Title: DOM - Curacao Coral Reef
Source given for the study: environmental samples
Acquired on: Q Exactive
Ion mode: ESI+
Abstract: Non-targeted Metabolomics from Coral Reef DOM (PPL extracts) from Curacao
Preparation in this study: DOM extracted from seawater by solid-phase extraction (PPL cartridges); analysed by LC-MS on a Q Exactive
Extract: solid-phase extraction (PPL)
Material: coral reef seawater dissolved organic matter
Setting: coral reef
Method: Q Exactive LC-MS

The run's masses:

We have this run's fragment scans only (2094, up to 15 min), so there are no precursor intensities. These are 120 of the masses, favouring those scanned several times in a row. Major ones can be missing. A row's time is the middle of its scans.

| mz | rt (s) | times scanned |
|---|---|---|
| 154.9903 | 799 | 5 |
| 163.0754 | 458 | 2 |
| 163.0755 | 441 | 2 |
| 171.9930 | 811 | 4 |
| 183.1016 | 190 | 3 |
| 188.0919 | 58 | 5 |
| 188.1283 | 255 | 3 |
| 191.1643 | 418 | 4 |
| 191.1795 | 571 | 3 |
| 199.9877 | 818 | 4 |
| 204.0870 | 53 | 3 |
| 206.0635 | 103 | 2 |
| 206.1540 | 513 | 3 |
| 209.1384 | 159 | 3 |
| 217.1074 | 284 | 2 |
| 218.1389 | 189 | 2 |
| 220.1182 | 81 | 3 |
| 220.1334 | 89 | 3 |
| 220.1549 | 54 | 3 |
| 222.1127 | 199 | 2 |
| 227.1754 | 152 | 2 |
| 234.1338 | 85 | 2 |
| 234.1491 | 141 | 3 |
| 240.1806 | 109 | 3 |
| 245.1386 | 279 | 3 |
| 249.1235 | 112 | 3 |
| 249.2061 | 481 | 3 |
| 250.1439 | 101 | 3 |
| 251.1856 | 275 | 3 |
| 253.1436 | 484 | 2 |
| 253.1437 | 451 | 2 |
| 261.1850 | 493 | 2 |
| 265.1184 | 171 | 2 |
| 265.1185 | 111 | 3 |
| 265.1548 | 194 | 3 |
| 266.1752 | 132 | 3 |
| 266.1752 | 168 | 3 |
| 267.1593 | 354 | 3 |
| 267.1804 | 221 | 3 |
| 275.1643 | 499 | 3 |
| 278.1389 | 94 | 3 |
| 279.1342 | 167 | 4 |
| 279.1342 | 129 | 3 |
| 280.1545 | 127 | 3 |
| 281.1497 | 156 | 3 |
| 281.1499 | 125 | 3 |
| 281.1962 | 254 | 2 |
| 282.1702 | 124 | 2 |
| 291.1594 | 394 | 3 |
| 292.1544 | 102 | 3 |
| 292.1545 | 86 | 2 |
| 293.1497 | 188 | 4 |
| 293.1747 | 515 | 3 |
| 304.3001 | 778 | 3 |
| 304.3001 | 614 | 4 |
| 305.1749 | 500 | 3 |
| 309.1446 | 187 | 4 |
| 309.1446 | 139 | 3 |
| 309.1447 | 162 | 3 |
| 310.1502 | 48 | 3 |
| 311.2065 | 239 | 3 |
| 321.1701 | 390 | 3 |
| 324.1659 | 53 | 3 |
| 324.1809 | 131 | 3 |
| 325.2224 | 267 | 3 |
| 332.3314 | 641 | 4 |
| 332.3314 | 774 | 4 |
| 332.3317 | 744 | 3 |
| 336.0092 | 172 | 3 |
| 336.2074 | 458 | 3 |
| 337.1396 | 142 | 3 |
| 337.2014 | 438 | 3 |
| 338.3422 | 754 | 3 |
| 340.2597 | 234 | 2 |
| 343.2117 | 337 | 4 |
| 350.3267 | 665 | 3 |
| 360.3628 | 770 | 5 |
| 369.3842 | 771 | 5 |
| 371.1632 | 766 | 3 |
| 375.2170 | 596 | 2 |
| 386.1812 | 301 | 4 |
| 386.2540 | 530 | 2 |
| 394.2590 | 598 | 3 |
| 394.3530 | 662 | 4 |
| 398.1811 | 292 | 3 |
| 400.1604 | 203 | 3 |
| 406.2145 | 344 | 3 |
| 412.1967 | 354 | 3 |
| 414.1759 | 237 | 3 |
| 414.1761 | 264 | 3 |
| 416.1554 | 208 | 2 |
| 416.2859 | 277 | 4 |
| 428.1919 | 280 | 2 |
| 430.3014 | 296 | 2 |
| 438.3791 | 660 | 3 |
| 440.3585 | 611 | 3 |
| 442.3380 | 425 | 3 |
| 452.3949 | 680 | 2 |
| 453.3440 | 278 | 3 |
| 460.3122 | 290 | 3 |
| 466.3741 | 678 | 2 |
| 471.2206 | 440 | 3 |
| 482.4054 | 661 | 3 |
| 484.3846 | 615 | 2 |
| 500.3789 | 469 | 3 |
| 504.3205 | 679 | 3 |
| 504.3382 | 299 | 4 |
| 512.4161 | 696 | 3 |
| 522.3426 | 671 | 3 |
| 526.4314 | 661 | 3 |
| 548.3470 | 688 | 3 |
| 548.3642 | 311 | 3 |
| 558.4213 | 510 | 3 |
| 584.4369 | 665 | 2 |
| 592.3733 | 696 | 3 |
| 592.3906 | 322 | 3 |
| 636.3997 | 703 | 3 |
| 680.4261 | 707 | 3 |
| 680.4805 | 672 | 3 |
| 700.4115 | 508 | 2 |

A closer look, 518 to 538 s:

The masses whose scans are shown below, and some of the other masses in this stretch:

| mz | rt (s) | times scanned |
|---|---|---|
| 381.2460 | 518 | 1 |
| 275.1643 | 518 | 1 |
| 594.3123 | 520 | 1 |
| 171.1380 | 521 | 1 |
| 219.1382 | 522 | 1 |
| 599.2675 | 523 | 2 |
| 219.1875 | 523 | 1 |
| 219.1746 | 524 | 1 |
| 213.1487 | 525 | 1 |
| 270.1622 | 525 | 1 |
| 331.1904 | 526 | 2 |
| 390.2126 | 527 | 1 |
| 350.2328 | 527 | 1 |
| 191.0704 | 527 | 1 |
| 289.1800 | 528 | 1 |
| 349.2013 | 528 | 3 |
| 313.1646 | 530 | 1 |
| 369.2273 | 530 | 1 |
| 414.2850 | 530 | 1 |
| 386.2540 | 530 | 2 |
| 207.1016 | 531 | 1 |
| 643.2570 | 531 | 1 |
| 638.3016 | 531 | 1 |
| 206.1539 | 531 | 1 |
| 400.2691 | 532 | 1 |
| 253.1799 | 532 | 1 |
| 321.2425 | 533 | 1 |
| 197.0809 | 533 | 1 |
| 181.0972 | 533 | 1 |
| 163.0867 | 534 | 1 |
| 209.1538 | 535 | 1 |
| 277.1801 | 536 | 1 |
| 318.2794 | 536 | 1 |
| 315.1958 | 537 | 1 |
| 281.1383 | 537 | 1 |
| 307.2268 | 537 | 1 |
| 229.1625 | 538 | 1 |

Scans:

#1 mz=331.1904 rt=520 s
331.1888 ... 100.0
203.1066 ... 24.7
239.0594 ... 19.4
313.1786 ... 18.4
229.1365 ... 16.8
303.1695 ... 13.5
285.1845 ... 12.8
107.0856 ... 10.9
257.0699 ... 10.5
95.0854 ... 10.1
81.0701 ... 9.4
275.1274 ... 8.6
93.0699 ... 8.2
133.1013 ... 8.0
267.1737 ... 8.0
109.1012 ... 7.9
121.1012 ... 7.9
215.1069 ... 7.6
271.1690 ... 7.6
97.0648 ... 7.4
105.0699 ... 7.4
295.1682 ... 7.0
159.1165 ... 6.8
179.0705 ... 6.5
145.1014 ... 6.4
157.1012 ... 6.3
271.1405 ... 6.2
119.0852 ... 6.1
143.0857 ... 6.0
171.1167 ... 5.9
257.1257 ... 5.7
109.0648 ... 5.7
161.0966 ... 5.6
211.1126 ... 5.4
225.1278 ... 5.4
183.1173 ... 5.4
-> The ion is C20H27O4+.
Fragment ions:
331.1888: C20H27O4+ precursor
285.1845: C19H25O2+ (CH2O2 lost)
275.1274: C16H19O4+ (C4H8 lost)
271.1690: C18H23O2+ (C2H4O2 lost)
267.1737: C19H23O+ (CH2O2 + H2O lost)
225.1278: C16H17O+
215.1069: C14H15O2+
211.1126: C15H15O+
203.1066: C13H15O2+
183.1173: C14H15+
179.0705: C10H11O3+
171.1167: C13H15+
161.0966: C11H13O+
159.1165: C12H15+
157.1012: C12H13+
145.1014: C11H13+
143.0857: C11H11+
133.1013: C10H13+
121.1012: C9H13+
119.0852: C9H11+
109.1012: C8H13+
109.0648: C7H9O+
107.0856: C8H11+
105.0699: C8H9+
97.0648: C6H9O+
95.0854: C7H11+
93.0699: C7H9+
81.0701: C6H9+

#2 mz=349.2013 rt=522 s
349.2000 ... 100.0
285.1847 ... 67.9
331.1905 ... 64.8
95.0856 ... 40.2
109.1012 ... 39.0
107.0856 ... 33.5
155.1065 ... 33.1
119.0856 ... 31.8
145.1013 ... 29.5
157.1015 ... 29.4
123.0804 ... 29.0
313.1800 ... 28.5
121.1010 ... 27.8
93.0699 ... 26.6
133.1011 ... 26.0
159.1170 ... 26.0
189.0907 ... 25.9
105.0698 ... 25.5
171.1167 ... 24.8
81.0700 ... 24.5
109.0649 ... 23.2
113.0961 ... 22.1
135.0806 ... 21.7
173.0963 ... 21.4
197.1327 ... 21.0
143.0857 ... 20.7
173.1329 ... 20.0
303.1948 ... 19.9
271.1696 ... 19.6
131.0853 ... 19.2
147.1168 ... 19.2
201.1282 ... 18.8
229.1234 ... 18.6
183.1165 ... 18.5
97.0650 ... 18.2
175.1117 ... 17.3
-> C20H29O5+; most likely C20H28O5 as [M+H]+. No structure assigned.
Fragment ions:
349.2000: C20H29O5+ precursor
331.1905: C20H27O4+ (H2O lost)
313.1800: C20H25O3+ (2 H2O lost)
303.1948: C19H27O3+ (CH2O2 lost)
285.1847: C19H25O2+ (CH2O2 + H2O lost)
271.1696: C18H23O2+ (C2H6O3 lost)
201.1282: C14H17O+
197.1327: C15H17+
189.0907: C12H13O2+
183.1165: C14H15+
175.1117: C12H15O+
173.1329: C13H17+
173.0963: C12H13O+
171.1167: C13H15+
159.1170: C12H15+
157.1015: C12H13+
155.1065: C9H15O2+
147.1168: C11H15+
145.1013: C11H13+
143.0857: C11H11+
135.0806: C9H11O+
133.1011: C10H13+
131.0853: C10H11+
123.0804: C8H11O+
121.1010: C9H13+
119.0856: C9H11+
113.0961: C7H13O+
109.1012: C8H13+
109.0649: C7H9O+
107.0856: C8H11+
105.0698: C8H9+
97.0650: C6H9O+
95.0856: C7H11+
93.0699: C7H9+
81.0700: C6H9+

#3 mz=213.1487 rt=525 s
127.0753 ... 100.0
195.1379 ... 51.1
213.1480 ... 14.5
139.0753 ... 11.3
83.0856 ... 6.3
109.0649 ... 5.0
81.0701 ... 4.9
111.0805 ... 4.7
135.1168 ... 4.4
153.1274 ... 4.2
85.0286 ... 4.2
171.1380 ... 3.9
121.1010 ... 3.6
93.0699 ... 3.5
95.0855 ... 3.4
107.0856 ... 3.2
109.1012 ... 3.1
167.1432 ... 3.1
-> The ion is C12H21O3+.
Fragment ions:
213.1480: C12H21O3+ precursor
195.1379: C12H19O2+ (H2O lost)
153.1274: C10H17O+ (C2H4O2 lost)
139.0753: C8H11O2+ (C4H10O lost)
135.1168: C10H15+ (C2H6O3 lost)
127.0753: C7H11O2+ (C5H10O lost)
111.0805: C7H11O+
109.0649: C7H9O+
85.0286: C4H5O2+
83.0856: C6H11+
81.0701: C6H9+

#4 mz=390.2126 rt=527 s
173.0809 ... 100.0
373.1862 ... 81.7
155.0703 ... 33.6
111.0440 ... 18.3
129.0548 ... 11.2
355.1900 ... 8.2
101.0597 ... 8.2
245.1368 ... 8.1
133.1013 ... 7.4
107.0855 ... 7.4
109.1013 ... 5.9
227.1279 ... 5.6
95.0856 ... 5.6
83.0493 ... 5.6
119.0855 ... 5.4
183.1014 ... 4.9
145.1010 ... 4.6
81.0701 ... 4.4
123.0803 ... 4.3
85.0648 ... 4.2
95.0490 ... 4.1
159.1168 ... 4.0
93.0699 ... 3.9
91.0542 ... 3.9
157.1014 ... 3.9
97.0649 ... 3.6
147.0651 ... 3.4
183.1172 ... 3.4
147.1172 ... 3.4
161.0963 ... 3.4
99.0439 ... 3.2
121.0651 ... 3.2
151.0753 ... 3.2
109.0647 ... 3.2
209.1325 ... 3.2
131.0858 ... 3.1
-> C18H32NO8+; most likely C18H28O8 as [M+NH4]+. No structure assigned.
Fragment ions:
373.1862: C18H29O8+ (NH3 lost)
227.1279: C12H19O4+
183.1014: C10H15O3+
173.0809: C8H13O4+
159.1168: C12H15+
155.0703: C8H11O3+
145.1010: C11H13+
133.1013: C10H13+
129.0548: C6H9O3+
123.0803: C8H11O+
119.0855: C9H11+
111.0440: C6H7O2+
109.1013: C8H13+
107.0855: C8H11+
101.0597: C5H9O2+
95.0856: C7H11+
95.0490: C6H7O+
85.0648: C5H9O+
83.0493: C5H7O+
81.0701: C6H9+

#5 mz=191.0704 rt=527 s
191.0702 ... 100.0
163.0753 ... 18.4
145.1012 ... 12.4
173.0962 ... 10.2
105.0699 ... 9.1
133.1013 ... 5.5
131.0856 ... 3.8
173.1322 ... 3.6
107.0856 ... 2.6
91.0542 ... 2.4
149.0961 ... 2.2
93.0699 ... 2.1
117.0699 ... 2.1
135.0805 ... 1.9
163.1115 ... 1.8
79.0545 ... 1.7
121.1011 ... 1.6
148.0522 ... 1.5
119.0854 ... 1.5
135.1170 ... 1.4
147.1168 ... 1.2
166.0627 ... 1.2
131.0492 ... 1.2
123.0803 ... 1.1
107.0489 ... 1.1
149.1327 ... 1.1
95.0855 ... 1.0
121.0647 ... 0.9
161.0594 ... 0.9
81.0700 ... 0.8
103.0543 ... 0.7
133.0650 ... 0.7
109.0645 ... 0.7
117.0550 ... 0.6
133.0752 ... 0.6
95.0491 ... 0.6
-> Tentative composition C11H11O3+. The call may need more than this one scan.
Fragment ions:
191.0702: C11H11O3+ precursor
163.0753: C10H11O2+ (CO lost)
161.0594: C10H9O2+ (CH2O lost)
135.0805: C9H11O+ (C2O2 lost)
131.0492: C9H7O+ (C2H4O2 lost)
121.0647: C8H9O+ (C3H2O2 lost)
119.0854: C9H11+ (C2O3 lost)
117.0699: C9H9+ (C2H2O3 lost)
107.0856: C8H11+ (C3O3 lost)
107.0489: C7H7O+ (C4H4O2 lost)
105.0699: C8H9+ (C3H2O3 lost)
93.0699: C7H9+ (C4H2O3 lost)
91.0542: C7H7+
79.0545: C6H7+

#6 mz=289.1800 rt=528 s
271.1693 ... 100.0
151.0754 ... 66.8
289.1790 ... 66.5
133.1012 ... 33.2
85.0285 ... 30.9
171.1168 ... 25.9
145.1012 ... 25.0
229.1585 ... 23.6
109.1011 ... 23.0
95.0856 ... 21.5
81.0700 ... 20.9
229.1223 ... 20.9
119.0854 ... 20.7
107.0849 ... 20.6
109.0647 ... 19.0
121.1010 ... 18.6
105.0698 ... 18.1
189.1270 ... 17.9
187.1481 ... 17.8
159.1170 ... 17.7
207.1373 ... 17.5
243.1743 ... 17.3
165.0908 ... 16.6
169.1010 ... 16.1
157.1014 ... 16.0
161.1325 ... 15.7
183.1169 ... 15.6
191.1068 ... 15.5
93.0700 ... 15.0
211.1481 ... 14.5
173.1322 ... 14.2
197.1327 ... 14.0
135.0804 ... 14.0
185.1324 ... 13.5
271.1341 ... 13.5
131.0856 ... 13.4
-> The ion is C18H25O3+.
Fragment ions:
289.1790: C18H25O3+ precursor
271.1693: C18H23O2+ (H2O lost)
243.1743: C17H23O+ (CH2O2 lost)
229.1585: C16H21O+ (C2H4O2 lost)
229.1223: C15H17O2+ (C3H8O lost)
211.1481: C16H19+ (C2H6O3 lost)
207.1373: C13H19O2+ (C5H6O lost)
197.1327: C15H17+ (C3H8O3 lost)
191.1068: C12H15O2+ (C6H10O lost)
189.1270: C13H17O+
187.1481: C14H19+
185.1324: C14H17+
183.1169: C14H15+
173.1322: C13H17+
171.1168: C13H15+
169.1010: C13H13+
165.0908: C10H13O2+
161.1325: C12H17+
159.1170: C12H15+
157.1014: C12H13+
151.0754: C9H11O2+
145.1012: C11H13+
135.0804: C9H11O+
133.1012: C10H13+
131.0856: C10H11+
121.1010: C9H13+
119.0854: C9H11+
109.1011: C8H13+
109.0647: C7H9O+
107.0849: C8H11+
105.0698: C8H9+
95.0856: C7H11+
93.0700: C7H9+
85.0285: C4H5O2+
81.0700: C6H9+

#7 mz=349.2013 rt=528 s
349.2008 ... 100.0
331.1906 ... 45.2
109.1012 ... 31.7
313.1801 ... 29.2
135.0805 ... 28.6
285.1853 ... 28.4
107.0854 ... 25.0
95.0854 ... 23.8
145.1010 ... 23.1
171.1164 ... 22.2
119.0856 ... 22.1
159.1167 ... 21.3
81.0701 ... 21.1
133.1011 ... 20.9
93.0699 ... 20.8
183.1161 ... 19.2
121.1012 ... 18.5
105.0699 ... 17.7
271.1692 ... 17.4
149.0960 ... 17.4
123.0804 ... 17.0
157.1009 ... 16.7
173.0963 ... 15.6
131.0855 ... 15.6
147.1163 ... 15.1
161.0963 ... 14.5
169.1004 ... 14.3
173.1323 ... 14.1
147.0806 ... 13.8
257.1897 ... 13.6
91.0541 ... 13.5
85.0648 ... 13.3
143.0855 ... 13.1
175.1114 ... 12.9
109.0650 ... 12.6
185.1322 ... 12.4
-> C20H29O5+; most likely C20H28O5 as [M+H]+. No structure assigned.
Fragment ions:
349.2008: C20H29O5+ precursor
331.1906: C20H27O4+ (H2O lost)
313.1801: C20H25O3+ (2 H2O lost)
285.1853: C19H25O2+ (CH2O2 + H2O lost)
271.1692: C18H23O2+ (C2H6O3 lost)
257.1897: C18H25O+ (C2H4O4 lost)
185.1322: C14H17+
183.1161: C14H15+
175.1114: C12H15O+
173.1323: C13H17+
173.0963: C12H13O+
171.1164: C13H15+
169.1004: C13H13+
161.0963: C11H13O+
159.1167: C12H15+
157.1009: C12H13+
149.0960: C10H13O+
147.1163: C11H15+
147.0806: C10H11O+
145.1010: C11H13+
143.0855: C11H11+
135.0805: C9H11O+
133.1011: C10H13+
131.0855: C10H11+
123.0804: C8H11O+
121.1012: C9H13+
119.0856: C9H11+
109.1012: C8H13+
109.0650: C7H9O+
107.0854: C8H11+
105.0699: C8H9+
95.0854: C7H11+
93.0699: C7H9+
91.0541: C7H7+
85.0648: C5H9O+
81.0701: C6H9+

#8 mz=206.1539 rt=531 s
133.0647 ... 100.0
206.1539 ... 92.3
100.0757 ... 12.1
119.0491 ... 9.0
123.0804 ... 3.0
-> C13H20NO+; most likely C13H19NO as [M+H]+. No structure assigned. Likely class: Benzene and substituted derivatives.
Fragment ions:
206.1539: C13H20NO+ precursor
133.0647: C9H9O+ (C4H11N lost)
119.0491: C8H7O+ (C5H13N lost)
100.0757: C5H10NO+

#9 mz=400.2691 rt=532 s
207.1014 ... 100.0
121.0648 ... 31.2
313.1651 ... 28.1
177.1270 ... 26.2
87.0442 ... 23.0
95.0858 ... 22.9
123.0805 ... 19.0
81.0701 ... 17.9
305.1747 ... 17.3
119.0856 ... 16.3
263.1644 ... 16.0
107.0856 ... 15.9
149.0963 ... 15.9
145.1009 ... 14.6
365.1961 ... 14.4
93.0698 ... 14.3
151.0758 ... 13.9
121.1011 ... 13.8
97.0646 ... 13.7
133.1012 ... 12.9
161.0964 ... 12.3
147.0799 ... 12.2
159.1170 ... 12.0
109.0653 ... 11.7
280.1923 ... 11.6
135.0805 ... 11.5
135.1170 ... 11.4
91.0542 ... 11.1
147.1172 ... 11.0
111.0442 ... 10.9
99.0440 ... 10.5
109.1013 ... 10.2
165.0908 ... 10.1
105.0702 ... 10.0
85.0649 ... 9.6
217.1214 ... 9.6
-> C21H38NO6+; most likely C21H34O6 as [M+NH4]+. No structure assigned.
Candidates for C21H34O6 [M+NH4]+, with the chance of each:
COCCOCCOCCOC(=O)CCc1cc(C)c(O)c(C(C)(C)C)c1 (0.53)
none of these (0.47)
Fragment ions:
313.1651: C16H25O6+ (C5H13N lost)
305.1747: C18H25O4+
217.1214: C14H17O2+
207.1014: C12H15O3+
177.1270: C12H17O+
165.0908: C10H13O2+
161.0964: C11H13O+
159.1170: C12H15+
151.0758: C9H11O2+
149.0963: C10H13O+
147.1172: C11H15+
147.0799: C10H11O+
145.1009: C11H13+
135.1170: C10H15+
135.0805: C9H11O+
133.1012: C10H13+
123.0805: C8H11O+
121.1011: C9H13+
121.0648: C8H9O+
119.0856: C9H11+
111.0442: C6H7O2+
109.1013: C8H13+
109.0653: C7H9O+
107.0856: C8H11+
105.0702: C8H9+
99.0440: C5H7O2+
97.0646: C6H9O+
95.0858: C7H11+
93.0698: C7H9+
91.0542: C7H7+
87.0442: C4H7O2+
85.0649: C5H9O+
81.0701: C6H9+

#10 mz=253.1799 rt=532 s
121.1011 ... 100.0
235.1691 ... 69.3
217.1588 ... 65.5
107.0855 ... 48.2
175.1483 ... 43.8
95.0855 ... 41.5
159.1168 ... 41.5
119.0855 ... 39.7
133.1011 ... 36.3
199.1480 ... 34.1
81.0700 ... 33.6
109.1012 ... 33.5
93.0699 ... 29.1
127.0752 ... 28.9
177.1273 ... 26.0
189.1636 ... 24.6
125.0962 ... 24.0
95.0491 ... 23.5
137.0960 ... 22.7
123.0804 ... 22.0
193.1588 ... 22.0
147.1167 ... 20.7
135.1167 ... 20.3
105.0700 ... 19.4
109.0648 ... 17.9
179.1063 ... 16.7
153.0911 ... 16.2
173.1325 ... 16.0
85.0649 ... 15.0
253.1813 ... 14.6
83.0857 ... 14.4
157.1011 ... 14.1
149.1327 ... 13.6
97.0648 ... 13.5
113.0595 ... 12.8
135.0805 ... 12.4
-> C15H25O3+; most likely C15H24O3 as [M+H]+. No structure assigned.
Fragment ions:
253.1813: C15H25O3+ precursor
235.1691: C15H23O2+ (H2O lost)
217.1588: C15H21O+ (2 H2O lost)
199.1480: C15H19+ (3 H2O lost)
193.1588: C13H21O+ (C2H4O2 lost)
189.1636: C14H21+ (CH2O2 + H2O lost)
179.1063: C11H15O2+ (C4H10O lost)
177.1273: C12H17O+ (C3H8O2 lost)
175.1483: C13H19+ (C2H6O3 lost)
173.1325: C13H17+
159.1168: C12H15+
157.1011: C12H13+
153.0911: C9H13O2+
149.1327: C11H17+
147.1167: C11H15+
137.0960: C9H13O+
135.1167: C10H15+
135.0805: C9H11O+
133.1011: C10H13+
127.0752: C7H11O2+
125.0962: C8H13O+
123.0804: C8H11O+
121.1011: C9H13+
119.0855: C9H11+
113.0595: C6H9O2+
109.1012: C8H13+
109.0648: C7H9O+
107.0855: C8H11+
105.0700: C8H9+
97.0648: C6H9O+
95.0855: C7H11+
95.0491: C6H7O+
93.0699: C7H9+
85.0649: C5H9O+
83.0857: C6H11+
81.0700: C6H9+

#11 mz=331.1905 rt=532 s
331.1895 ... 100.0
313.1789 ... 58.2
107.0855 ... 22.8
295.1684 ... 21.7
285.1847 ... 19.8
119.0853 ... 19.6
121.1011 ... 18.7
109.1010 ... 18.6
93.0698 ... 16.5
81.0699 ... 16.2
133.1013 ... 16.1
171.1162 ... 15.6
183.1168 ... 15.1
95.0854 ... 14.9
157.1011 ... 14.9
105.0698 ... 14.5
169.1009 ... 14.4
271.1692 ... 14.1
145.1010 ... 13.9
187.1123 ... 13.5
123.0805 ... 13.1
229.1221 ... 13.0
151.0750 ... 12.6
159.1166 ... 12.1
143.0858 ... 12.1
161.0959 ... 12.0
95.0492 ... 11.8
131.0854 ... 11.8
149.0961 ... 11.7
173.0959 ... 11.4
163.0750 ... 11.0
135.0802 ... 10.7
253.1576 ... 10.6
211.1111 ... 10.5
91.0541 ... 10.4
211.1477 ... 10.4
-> The ion is C20H27O4+.
Fragment ions:
331.1895: C20H27O4+ precursor
313.1789: C20H25O3+ (H2O lost)
295.1684: C20H23O2+ (2 H2O lost)
285.1847: C19H25O2+ (CH2O2 lost)
271.1692: C18H23O2+ (C2H4O2 lost)
229.1221: C15H17O2+
211.1477: C16H19+
211.1111: C15H15O+
187.1123: C13H15O+
183.1168: C14H15+
173.0959: C12H13O+
171.1162: C13H15+
169.1009: C13H13+
163.0750: C10H11O2+
161.0959: C11H13O+
159.1166: C12H15+
157.1011: C12H13+
151.0750: C9H11O2+
149.0961: C10H13O+
145.1010: C11H13+
143.0858: C11H11+
135.0802: C9H11O+
133.1013: C10H13+
131.0854: C10H11+
123.0805: C8H11O+
121.1011: C9H13+
119.0853: C9H11+
109.1010: C8H13+
107.0855: C8H11+
105.0698: C8H9+
95.0854: C7H11+
95.0492: C6H7O+
93.0698: C7H9+
91.0541: C7H7+
81.0699: C6H9+

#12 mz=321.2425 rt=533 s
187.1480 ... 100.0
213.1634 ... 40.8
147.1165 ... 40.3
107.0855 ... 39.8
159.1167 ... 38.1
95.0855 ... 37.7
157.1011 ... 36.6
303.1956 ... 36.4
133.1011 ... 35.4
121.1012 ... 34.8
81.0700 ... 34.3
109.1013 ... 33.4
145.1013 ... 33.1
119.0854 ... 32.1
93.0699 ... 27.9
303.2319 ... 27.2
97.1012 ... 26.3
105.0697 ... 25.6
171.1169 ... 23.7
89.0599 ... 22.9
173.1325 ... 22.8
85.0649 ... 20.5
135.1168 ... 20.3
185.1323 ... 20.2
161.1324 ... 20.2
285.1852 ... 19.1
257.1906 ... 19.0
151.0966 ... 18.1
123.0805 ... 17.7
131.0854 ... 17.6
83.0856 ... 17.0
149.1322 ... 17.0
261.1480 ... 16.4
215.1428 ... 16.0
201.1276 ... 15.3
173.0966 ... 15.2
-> C20H33O3+; most likely C20H32O3 as [M+H]+. No structure assigned.
Fragment ions:
303.2319: C20H31O2+ (H2O lost)
257.1906: C18H25O+
187.1480: C14H19+
173.1325: C13H17+
173.0966: C12H13O+
171.1169: C13H15+
161.1324: C12H17+
159.1167: C12H15+
157.1011: C12H13+
149.1322: C11H17+
147.1165: C11H15+
145.1013: C11H13+
135.1168: C10H15+
133.1011: C10H13+
131.0854: C10H11+
123.0805: C8H11O+
121.1012: C9H13+
119.0854: C9H11+
109.1013: C8H13+
107.0855: C8H11+
105.0697: C8H9+
97.1012: C7H13+
95.0855: C7H11+
93.0699: C7H9+
85.0649: C5H9O+
83.0856: C6H11+
81.0700: C6H9+

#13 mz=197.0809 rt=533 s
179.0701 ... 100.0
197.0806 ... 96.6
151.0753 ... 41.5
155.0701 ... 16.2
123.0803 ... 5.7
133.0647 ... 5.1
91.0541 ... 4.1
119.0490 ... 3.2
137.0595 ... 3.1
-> Putatively Xanthoxylin (C10H12O4, [M+H]+): COc1cc(O)c(C(C)=O)c(OC)c1. Belongs to Organic oxygen compounds > Organooxygen compounds.
Fragment ions:
197.0806: C10H13O4+ precursor
179.0701: C10H11O3+ (H2O lost)
155.0701: C8H11O3+ (C2H2O lost)
151.0753: C9H11O2+ (CH2O2 lost)
137.0595: C8H9O2+ (C2H4O2 lost)
133.0647: C9H9O+ (CH2O2 + H2O lost)
123.0803: C8H11O+ (C2H2O3 lost)
119.0490: C8H7O+ (C2H6O3 lost)
91.0541: C7H7+

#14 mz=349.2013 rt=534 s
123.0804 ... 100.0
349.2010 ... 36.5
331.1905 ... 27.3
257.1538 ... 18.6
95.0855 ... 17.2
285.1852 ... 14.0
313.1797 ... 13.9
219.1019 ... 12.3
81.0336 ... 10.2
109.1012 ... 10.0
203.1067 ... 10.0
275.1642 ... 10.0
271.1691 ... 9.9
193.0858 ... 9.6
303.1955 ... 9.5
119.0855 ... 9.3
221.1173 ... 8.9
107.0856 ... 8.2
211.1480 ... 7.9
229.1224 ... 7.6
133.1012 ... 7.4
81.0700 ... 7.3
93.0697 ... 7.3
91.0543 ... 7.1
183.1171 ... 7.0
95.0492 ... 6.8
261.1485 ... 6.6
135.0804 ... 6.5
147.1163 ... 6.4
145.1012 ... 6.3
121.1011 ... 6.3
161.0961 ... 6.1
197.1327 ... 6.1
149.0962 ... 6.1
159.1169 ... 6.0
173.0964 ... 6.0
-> The ion is C20H29O5+.
Fragment ions:
349.2010: C20H29O5+ precursor
331.1905: C20H27O4+ (H2O lost)
313.1797: C20H25O3+ (2 H2O lost)
303.1955: C19H27O3+ (CH2O2 lost)
285.1852: C19H25O2+ (CH2O2 + H2O lost)
275.1642: C17H23O3+ (C3H6O2 lost)
271.1691: C18H23O2+ (C2H6O3 lost)
261.1485: C16H21O3+ (C4H8O2 lost)
257.1538: C17H21O2+ (C3H8O3 lost)
229.1224: C15H17O2+
221.1173: C13H17O3+
219.1019: C13H15O3+
211.1480: C16H19+
203.1067: C13H15O2+
197.1327: C15H17+
193.0858: C11H13O3+
183.1171: C14H15+
173.0964: C12H13O+
161.0961: C11H13O+
159.1169: C12H15+
149.0962: C10H13O+
147.1163: C11H15+
145.1012: C11H13+
135.0804: C9H11O+
133.1012: C10H13+
123.0804: C8H11O+
121.1011: C9H13+
119.0855: C9H11+
109.1012: C8H13+
107.0856: C8H11+
95.0855: C7H11+
95.0492: C6H7O+
93.0697: C7H9+
91.0543: C7H7+
81.0700: C6H9+
81.0336: C5H5O+

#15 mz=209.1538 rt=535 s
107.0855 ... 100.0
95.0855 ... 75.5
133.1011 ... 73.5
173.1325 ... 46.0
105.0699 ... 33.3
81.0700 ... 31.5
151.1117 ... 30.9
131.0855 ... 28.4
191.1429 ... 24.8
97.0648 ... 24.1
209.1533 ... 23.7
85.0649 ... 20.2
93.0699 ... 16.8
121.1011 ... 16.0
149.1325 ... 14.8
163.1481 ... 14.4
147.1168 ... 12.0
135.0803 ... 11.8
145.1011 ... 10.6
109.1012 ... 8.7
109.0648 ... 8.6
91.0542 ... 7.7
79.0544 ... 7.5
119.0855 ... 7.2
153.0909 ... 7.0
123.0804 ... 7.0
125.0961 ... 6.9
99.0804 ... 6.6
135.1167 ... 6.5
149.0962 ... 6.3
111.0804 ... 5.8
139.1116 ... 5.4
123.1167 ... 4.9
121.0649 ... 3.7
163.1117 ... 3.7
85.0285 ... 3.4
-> The ion is C13H21O2+.
Fragment ions:
209.1533: C13H21O2+ precursor
191.1429: C13H19O+ (H2O lost)
173.1325: C13H17+ (2 H2O lost)
163.1481: C12H19+ (CH2O2 lost)
153.0909: C9H13O2+ (C4H8 lost)
151.1117: C10H15O+ (C3H6O lost)
149.1325: C11H17+ (C2H4O2 lost)
149.0962: C10H13O+ (C3H8O lost)
147.1168: C11H15+ (C2H6O2 lost)
145.1011: C11H13+
139.1116: C9H15O+ (C4H6O lost)
135.1167: C10H15+ (C3H6O2 lost)
135.0803: C9H11O+ (C4H10O lost)
133.1011: C10H13+ (C3H8O2 lost)
131.0855: C10H11+
125.0961: C8H13O+ (C5H8O lost)
123.1167: C9H15+ (C4H6O2 lost)
123.0804: C8H11O+ (C5H10O lost)
121.1011: C9H13+ (C4H8O2 lost)
119.0855: C9H11+ (C4H10O2 lost)
111.0804: C7H11O+ (C6H10O lost)
109.1012: C8H13+
109.0648: C7H9O+
107.0855: C8H11+
105.0699: C8H9+
99.0804: C6H11O+
97.0648: C6H9O+
95.0855: C7H11+
93.0699: C7H9+
91.0542: C7H7+
85.0649: C5H9O+
81.0700: C6H9+
79.0544: C6H7+

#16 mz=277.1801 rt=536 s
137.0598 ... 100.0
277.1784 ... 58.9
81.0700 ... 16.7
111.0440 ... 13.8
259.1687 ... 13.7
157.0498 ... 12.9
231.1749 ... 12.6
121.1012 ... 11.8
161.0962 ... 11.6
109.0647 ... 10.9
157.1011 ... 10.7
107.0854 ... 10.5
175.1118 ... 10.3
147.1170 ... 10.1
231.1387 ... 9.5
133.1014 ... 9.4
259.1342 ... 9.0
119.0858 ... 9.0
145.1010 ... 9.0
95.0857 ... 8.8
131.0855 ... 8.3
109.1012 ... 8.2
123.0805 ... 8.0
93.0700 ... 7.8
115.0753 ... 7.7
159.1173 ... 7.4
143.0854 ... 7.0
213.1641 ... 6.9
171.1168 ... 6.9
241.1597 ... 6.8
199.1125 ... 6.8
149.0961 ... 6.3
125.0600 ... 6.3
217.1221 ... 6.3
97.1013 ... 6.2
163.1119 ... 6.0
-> The ion is C17H25O3+.
Fragment ions:
277.1784: C17H25O3+ precursor
259.1687: C17H23O2+ (H2O lost)
231.1749: C16H23O+ (CH2O2 lost)
231.1387: C15H19O2+ (C2H6O lost)
217.1221: C14H17O2+ (C3H8O lost)
213.1641: C16H21+ (CH2O2 + H2O lost)
199.1125: C14H15O+
175.1118: C12H15O+
171.1168: C13H15+
163.1119: C11H15O+
161.0962: C11H13O+
159.1173: C12H15+
157.1011: C12H13+
149.0961: C10H13O+
147.1170: C11H15+
145.1010: C11H13+
143.0854: C11H11+
137.0598: C8H9O2+
133.1014: C10H13+
131.0855: C10H11+
125.0600: C7H9O2+
123.0805: C8H11O+
121.1012: C9H13+
119.0858: C9H11+
115.0753: C6H11O2+
111.0440: C6H7O2+
109.1012: C8H13+
109.0647: C7H9O+
107.0854: C8H11+
97.1013: C7H13+
95.0857: C7H11+
93.0700: C7H9+
81.0700: C6H9+

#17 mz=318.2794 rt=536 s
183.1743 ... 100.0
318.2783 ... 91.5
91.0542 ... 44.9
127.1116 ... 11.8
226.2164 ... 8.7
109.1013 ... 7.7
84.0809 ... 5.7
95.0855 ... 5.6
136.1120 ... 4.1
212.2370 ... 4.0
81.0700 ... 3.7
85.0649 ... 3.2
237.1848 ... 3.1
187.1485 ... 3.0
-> The ion is C21H36NO+. Likely class: Benzene and substituted derivatives.
Fragment ions:
318.2783: C21H36NO+ precursor
226.2164: C14H28NO+ (C7H8 lost)
183.1743: C12H23O+
136.1120: C9H14N+
127.1116: C8H15O+
109.1013: C8H13+
95.0855: C7H11+
91.0542: C7H7+
84.0809: C5H10N+

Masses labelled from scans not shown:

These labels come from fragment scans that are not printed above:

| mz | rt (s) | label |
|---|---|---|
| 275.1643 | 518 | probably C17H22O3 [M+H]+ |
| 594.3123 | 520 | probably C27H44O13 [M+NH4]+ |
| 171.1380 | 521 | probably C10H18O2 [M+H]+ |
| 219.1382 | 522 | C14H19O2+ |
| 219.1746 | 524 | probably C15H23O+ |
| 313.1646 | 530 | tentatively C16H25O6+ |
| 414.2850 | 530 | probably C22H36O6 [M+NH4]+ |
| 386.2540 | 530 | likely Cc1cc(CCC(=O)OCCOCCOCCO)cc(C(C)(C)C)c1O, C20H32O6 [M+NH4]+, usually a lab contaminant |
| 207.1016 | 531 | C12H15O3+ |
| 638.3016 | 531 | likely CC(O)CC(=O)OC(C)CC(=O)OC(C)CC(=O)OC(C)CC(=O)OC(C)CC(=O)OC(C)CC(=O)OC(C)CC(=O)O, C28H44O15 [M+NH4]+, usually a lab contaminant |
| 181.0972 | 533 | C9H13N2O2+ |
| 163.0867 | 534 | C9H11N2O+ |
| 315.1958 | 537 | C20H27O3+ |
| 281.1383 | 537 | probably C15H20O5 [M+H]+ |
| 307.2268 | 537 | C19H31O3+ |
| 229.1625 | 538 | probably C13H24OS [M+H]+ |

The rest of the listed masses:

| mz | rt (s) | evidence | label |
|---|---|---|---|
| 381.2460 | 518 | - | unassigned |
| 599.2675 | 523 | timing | probably [M+Na]+ of the molecule that gives 594.3123 (C27H44O13) |
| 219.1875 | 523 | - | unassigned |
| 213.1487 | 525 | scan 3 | C12H21O3+ |
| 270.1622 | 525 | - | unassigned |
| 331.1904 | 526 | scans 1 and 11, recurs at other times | C20H27O4+ (perhaps background, or a peak's tail) |
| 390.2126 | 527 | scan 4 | probably C18H28O8 [M+NH4]+ |
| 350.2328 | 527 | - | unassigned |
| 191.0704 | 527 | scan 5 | tentatively C11H11O3+ |
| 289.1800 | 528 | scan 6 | C18H25O3+ |
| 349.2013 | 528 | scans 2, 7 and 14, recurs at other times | probably C20H28O5 [M+H]+ (perhaps background, or a peak's tail) |
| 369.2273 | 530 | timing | probably [M+H]+ of the molecule that gives 386.2540 (likely Cc1cc(CCC(=O)OCCOCCOCCO)cc(C(C)(C)C)c1O), usually a lab contaminant |
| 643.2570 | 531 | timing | probably [M+Na]+ of the molecule that gives 638.3016 (C28H44O15), usually a lab contaminant |
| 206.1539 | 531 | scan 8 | probably C13H19NO [M+H]+ |
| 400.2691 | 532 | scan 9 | probably C21H34O6 [M+NH4]+ |
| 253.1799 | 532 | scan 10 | probably C15H24O3 [M+H]+ |
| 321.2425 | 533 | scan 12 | probably C20H32O3 [M+H]+ |
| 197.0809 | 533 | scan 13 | putatively Xanthoxylin, C10H12O4 [M+H]+ |
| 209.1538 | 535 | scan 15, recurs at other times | C13H21O2+ (perhaps background, or a peak's tail) |
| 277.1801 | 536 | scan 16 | C17H25O3+ |
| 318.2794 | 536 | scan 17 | C21H36NO+ |

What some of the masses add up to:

- At 520 s, 2 masses probably come from one molecule, C27H44O13: 594.3123 [M+NH4]+ and 599.2675 [M+Na]+.
- At 530 s, 2 masses probably come from one molecule, likely Cc1cc(CCC(=O)OCCOCCOCCO)cc(C(C)(C)C)c1O (C20H32O6), usually a lab contaminant: 386.2540 [M+NH4]+ and 369.2273 [M+H]+.
- At 531 s, 2 masses probably come from one molecule, likely CC(O)CC(=O)OC(C)CC(=O)OC(C)CC(=O)OC(C)CC(=O)OC(C)CC(=O)OC(C)CC(=O)OC(C)CC(=O)O (C28H44O15), usually a lab contaminant: 638.3016 [M+NH4]+ and 643.2570 [M+Na]+.